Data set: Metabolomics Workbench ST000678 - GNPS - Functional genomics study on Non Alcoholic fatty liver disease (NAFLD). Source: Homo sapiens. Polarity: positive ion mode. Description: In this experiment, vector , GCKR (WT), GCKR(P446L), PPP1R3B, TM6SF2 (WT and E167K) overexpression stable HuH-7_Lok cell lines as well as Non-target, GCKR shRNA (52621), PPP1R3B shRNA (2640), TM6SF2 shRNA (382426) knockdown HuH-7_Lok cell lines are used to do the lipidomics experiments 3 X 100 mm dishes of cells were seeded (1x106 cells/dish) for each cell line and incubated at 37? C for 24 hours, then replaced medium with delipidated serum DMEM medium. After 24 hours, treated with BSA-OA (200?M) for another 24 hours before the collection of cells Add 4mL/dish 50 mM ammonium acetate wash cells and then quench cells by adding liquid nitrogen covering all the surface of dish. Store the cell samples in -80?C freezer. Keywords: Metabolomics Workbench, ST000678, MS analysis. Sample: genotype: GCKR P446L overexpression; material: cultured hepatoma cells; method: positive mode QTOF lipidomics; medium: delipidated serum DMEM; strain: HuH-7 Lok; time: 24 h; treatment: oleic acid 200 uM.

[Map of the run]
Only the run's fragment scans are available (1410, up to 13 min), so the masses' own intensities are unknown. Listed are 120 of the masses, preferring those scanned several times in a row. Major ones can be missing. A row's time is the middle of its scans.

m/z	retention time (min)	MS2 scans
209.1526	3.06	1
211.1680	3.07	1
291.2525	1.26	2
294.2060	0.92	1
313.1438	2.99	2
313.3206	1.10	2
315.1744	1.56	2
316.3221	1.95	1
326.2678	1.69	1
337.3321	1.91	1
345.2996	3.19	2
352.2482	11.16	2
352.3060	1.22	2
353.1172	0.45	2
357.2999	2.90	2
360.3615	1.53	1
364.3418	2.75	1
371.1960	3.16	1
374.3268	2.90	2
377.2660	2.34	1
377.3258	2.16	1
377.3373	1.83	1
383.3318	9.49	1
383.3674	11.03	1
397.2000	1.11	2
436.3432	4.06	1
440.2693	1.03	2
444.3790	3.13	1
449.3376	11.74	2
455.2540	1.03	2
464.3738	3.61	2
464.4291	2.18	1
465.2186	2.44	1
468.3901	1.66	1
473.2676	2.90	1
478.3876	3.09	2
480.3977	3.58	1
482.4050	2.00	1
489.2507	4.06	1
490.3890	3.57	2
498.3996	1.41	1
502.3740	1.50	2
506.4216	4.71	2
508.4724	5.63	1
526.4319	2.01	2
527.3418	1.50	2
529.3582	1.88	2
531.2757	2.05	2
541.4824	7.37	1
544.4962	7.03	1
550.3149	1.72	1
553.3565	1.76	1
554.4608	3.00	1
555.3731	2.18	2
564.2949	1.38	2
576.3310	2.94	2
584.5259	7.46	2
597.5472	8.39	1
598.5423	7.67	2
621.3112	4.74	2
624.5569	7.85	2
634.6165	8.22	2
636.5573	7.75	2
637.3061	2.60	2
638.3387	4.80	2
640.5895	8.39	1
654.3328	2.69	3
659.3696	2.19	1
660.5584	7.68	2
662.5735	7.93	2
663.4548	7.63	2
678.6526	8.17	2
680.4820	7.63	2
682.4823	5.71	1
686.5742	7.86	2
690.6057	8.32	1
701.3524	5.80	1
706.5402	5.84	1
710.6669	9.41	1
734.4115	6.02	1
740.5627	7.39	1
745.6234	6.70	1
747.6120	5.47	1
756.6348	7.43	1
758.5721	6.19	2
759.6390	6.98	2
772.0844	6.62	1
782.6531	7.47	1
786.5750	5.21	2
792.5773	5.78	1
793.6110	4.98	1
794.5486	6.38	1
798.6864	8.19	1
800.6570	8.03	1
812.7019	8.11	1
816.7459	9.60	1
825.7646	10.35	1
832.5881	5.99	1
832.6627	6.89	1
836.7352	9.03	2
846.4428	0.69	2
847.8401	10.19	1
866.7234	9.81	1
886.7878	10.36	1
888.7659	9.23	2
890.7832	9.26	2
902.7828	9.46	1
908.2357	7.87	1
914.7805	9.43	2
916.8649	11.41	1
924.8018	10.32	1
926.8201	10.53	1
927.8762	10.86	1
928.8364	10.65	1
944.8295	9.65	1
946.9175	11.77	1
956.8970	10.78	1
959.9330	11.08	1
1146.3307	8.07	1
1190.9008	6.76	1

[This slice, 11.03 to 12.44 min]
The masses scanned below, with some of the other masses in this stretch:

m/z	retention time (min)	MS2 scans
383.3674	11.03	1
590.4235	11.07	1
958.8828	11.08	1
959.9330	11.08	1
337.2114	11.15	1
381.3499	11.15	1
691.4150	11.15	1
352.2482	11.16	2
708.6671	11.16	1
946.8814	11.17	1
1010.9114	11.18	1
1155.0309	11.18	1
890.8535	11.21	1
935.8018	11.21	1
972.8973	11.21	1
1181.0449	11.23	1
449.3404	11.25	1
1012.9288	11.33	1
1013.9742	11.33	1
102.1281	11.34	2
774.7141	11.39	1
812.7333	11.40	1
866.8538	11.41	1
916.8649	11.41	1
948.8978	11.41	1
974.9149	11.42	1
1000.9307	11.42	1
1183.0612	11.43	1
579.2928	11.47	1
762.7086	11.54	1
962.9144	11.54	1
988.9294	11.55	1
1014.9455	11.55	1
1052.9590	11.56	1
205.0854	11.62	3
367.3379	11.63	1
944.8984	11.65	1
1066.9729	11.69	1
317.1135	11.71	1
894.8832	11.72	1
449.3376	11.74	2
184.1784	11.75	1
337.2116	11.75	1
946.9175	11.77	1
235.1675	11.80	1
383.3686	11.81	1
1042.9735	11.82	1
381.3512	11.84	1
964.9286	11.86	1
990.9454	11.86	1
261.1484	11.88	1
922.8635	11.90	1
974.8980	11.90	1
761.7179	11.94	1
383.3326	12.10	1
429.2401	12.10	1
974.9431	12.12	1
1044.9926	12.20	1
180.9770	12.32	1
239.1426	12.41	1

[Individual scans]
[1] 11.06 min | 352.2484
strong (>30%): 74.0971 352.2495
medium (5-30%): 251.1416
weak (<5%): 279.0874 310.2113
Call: The ion is C20H34NO4+. This scan alone may not settle the call.
Annotated peaks: 74.0971 C4H12N+ | 352.2495 precursor

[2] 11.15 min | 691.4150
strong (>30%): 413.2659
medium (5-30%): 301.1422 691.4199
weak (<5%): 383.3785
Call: Formula candidates: C42H60O6P+ 0.10. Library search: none.

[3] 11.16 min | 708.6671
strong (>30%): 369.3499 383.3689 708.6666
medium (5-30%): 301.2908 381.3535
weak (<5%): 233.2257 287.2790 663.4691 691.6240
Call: Fragments are those of a cholesteryl ester. Mass fits CE 21:2, C48H82O2, as [M+NH4]+.
Annotated peaks: 369.3499 C27H45+ | 381.3535 C28H45+ | 383.3689 C28H47+ | 708.6666 precursor

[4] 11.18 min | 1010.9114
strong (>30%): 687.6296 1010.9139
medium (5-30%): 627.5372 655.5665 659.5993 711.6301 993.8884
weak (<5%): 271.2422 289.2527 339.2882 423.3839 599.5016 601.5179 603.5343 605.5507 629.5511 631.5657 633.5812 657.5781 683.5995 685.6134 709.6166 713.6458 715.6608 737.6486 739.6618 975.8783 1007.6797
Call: triacylglycerol; TG 62:5; C65H116O6; [M+NH4]+.
Annotated peaks: 271.2422 C20H31+ | 289.2527 C20H33O+ | 339.2882 C21H39O3+ | 423.3839 C27H51O3+ | 599.5016 C39H67O4+ | 601.5179 C39H69O4+ | 603.5343 C39H71O4+ | 605.5507 C39H73O4+ | 627.5372 C41H71O4+ | 629.5511 C41H73O4+ | 631.5657 C41H75O4+ | 633.5812 C41H77O4+ | 655.5665 C43H75O4+ | 659.5993 C43H79O4+ | 683.5995 C45H79O4+ | 685.6134 C45H81O4+ | 687.6296 C45H83O4+ | 711.6301 C47H83O4+ | 713.6458 C47H85O4+ | 739.6618 C49H87O4+ | 975.8783 C65H115O5+ (loss of H2O + NH3) | 993.8884 C65H117O6+ (loss of NH3) | 1010.9139 precursor

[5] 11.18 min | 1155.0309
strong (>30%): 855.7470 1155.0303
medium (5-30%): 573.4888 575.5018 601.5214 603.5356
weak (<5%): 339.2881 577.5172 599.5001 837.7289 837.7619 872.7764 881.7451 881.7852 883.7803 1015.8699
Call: [M+NH4]+ of C73H132O8; a weak lead is CCCCCC=CCC=CCCCCCCCC(=O)OCC(COC(=O)CCCCCCCC=CCC=CCCCCC)OC(=O)CCCCCC(CCCCCCCCCCC)OC(=O)CCCCCCCCCCCCCCC or something close to it.

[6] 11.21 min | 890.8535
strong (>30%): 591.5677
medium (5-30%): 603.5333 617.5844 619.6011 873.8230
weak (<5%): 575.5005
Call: Tentative composition C57H112NO5+.
Annotated peaks: 591.5677 C39H75O3+ | 617.5844 C41H77O3+ | 619.6011 C41H79O3+ | 873.8230 C57H109O5+ (loss of NH3)

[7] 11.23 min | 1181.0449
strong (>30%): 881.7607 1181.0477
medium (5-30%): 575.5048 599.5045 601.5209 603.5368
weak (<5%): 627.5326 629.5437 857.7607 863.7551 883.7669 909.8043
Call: Tentative composition C75H138NO8+. Likely class: Glycerolipids.
Annotated peaks: 857.7607 C55H101O6+ | 881.7607 C57H101O6+ | 1181.0477 precursor

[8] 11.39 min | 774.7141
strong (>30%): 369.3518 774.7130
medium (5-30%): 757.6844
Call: Tentatively the lipid CE 26:4 (C53H88O2, [M+NH4]+).
Annotated peaks: 369.3518 C27H45+ | 757.6844 C53H89O2+ (loss of NH3) | 774.7130 precursor

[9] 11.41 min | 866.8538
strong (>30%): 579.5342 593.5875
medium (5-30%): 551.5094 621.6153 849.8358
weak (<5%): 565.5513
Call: Tentative composition C55H112NO5+.
Annotated peaks: 565.5513 C37H73O3+ | 593.5875 C39H77O3+ | 621.6153 C41H81O3+

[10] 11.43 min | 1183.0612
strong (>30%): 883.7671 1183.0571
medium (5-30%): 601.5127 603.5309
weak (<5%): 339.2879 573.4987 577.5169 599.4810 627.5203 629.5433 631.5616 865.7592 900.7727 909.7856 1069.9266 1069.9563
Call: Likely formula C75H136O8 ([M+NH4]+, ion C75H140NO8+).

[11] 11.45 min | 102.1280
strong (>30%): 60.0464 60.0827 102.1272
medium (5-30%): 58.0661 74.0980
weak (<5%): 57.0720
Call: Tentative composition C6H16N+. May be an in-source fragment.

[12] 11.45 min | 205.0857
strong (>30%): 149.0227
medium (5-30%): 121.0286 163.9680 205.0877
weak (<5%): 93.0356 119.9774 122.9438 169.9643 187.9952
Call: [M+H-H2O]+ of C12H14O4; probably Monobutyl phthalate, CCCCOC(=O)c1ccccc1C(=O)O or a near isomer. Likely class: Benzene and substituted derivatives.
Possible structures for C12H14O4 [M+H-H2O]+ (probability): 0.40 Monobutyl phthalate, CCCCOC(=O)c1ccccc1C(=O)O | 0.60 none of these
Annotated peaks: 121.0286 C7H5O2+ (loss of C5H8O) | 149.0227 C8H5O3+ (loss of C4H8) | 205.0877 precursor

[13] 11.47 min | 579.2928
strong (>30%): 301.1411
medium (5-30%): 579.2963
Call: The ion is C32H44NaO8+. This scan alone may not settle the call.
Annotated peaks: 301.1411 C16H22NaO4+ | 579.2963 precursor

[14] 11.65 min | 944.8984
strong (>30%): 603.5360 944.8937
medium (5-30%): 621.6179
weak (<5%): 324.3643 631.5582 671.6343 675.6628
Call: Tentative composition C61H118NO5+.
Annotated peaks: 603.5360 C39H71O4+ | 621.6179 C41H81O3+ | 671.6343 C45H83O3+ | 944.8937 precursor

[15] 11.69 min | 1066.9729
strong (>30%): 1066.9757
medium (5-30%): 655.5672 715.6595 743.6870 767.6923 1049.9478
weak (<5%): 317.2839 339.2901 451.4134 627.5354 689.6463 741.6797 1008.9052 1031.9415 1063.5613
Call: Likely formula C69H124O6 ([M+NH4]+, ion C69H128NO6+).
Annotated peaks: 317.2839 C22H37O+ | 627.5354 C41H71O4+ | 655.5672 C43H75O4+ | 715.6595 C47H87O4+ | 743.6870 C49H91O4+ | 767.6923 C51H91O4+ | 1031.9415 C69H123O5+ (loss of H2O + NH3) | 1049.9478 C69H125O6+ (loss of NH3) | 1066.9757 precursor

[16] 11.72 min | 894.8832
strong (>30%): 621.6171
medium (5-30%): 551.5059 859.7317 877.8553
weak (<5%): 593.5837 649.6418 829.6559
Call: Losses from the precursor: NH3 to 877.8553. No formula scored well. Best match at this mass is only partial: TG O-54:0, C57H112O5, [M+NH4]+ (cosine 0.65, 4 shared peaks).

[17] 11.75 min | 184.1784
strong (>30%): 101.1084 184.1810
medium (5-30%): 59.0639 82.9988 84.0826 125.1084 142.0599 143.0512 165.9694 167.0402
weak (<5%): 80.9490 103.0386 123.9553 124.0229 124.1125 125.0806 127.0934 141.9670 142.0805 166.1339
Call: No formula scored well. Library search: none.

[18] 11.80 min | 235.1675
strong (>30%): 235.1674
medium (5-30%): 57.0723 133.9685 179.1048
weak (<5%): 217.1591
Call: Tentative composition C13H24NaO2+.
Annotated peaks: 179.1048 C9H16NaO2+ (loss of C4H8) | 235.1674 precursor

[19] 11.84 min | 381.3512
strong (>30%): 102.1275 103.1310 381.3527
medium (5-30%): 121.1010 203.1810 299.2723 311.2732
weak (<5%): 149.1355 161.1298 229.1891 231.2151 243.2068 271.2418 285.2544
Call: Low-mass fragments fit 121.1010 C9H13+, 102.1275 C6H16N+. No formula scored well. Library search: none.

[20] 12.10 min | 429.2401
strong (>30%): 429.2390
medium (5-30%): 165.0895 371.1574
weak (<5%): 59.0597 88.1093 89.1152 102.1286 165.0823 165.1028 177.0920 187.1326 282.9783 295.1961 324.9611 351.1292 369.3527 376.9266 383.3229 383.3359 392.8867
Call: Low-mass fragments fit 102.1286 C6H16N+, 59.0597 C2H7N2+. No formula scored well. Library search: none.

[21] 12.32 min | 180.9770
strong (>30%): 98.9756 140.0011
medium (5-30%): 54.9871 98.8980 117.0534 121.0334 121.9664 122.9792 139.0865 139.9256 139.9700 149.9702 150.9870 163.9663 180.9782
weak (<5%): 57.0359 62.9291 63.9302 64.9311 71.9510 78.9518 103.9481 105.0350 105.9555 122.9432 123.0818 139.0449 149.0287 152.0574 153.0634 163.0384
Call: Likely inorganic or metal-containing ion.

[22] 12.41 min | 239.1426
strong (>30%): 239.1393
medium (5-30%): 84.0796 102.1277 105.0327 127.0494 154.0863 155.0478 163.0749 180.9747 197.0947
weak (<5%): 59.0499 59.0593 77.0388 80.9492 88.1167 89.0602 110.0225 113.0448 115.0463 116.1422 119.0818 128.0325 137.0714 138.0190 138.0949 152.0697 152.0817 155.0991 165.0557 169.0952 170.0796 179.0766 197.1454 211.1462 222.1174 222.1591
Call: Losses from the precursor: C3H6 to 197.0947. Low-mass fragments fit 102.1277 C6H16N+, 89.0602 C4H9O2+, 77.0388 C6H5+, 59.0499 C3H7O+. No formula scored well. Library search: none.

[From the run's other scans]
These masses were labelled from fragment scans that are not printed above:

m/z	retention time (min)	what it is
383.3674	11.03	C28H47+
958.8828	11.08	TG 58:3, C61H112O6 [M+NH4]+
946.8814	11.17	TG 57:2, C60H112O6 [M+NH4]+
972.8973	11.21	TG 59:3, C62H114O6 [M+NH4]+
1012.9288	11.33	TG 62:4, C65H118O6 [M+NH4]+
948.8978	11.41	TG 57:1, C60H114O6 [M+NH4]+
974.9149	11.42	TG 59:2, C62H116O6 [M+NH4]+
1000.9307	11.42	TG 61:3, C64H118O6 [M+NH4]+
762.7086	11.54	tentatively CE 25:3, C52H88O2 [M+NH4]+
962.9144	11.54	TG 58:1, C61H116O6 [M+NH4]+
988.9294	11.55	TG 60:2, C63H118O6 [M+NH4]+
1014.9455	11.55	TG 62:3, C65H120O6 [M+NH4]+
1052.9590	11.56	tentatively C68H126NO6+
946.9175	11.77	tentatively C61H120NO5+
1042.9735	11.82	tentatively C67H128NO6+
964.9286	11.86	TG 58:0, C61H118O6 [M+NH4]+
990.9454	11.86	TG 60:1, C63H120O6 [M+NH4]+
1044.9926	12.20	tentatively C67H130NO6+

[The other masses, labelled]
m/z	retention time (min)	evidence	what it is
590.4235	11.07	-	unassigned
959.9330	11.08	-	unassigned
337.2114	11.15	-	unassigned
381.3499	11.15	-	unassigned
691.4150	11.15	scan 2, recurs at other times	unassigned (perhaps background, or a peak's tail)
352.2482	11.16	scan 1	probably C20H34NO4+
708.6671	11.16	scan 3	CE 21:2, C48H82O2 [M+NH4]+
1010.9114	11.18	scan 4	TG 62:5, C65H116O6 [M+NH4]+
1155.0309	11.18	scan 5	tentatively CCCCCC=CCC=CCCCCCCCC(=O)OCC(COC(=O)CCCCCCCC=CCC=CCCCCC)OC(=O)CCCCCC(CCCCCCCCCCC)OC(=O)CCCCCCCCCCCCCCC or an isomer, C73H132O8 [M+NH4]+
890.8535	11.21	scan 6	tentatively C57H112NO5+
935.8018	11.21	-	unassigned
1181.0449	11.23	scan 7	tentatively C75H138NO8+
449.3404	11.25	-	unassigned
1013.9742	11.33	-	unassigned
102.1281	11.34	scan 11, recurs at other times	tentatively C6H16N+ (perhaps background, or a peak's tail)
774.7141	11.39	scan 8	tentatively CE 26:4, C53H88O2 [M+NH4]+
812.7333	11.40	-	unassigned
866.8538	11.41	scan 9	tentatively C55H112NO5+
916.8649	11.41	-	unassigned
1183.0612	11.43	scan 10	probably C75H136O8 [M+NH4]+
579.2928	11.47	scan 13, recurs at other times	probably C32H44NaO8+ (perhaps background, or a peak's tail)
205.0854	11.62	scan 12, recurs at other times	likely Monobutyl phthalate or an isomer, C12H14O4 [M+H-H2O]+, usually a lab contaminant (perhaps background, or a peak's tail)
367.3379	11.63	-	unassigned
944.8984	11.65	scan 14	tentatively C61H118NO5+
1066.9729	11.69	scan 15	probably C69H124O6 [M+NH4]+
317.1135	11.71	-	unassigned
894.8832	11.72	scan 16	unassigned
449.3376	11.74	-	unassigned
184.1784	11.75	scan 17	unassigned
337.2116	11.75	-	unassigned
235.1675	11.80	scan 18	tentatively C13H24NaO2+
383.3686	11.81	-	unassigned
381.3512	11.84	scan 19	unassigned
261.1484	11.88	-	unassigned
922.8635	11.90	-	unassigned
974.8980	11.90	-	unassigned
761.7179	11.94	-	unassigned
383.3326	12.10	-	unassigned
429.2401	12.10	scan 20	unassigned
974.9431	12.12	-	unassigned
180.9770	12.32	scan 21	probably an inorganic or metal-containing ion
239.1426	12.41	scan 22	unassigned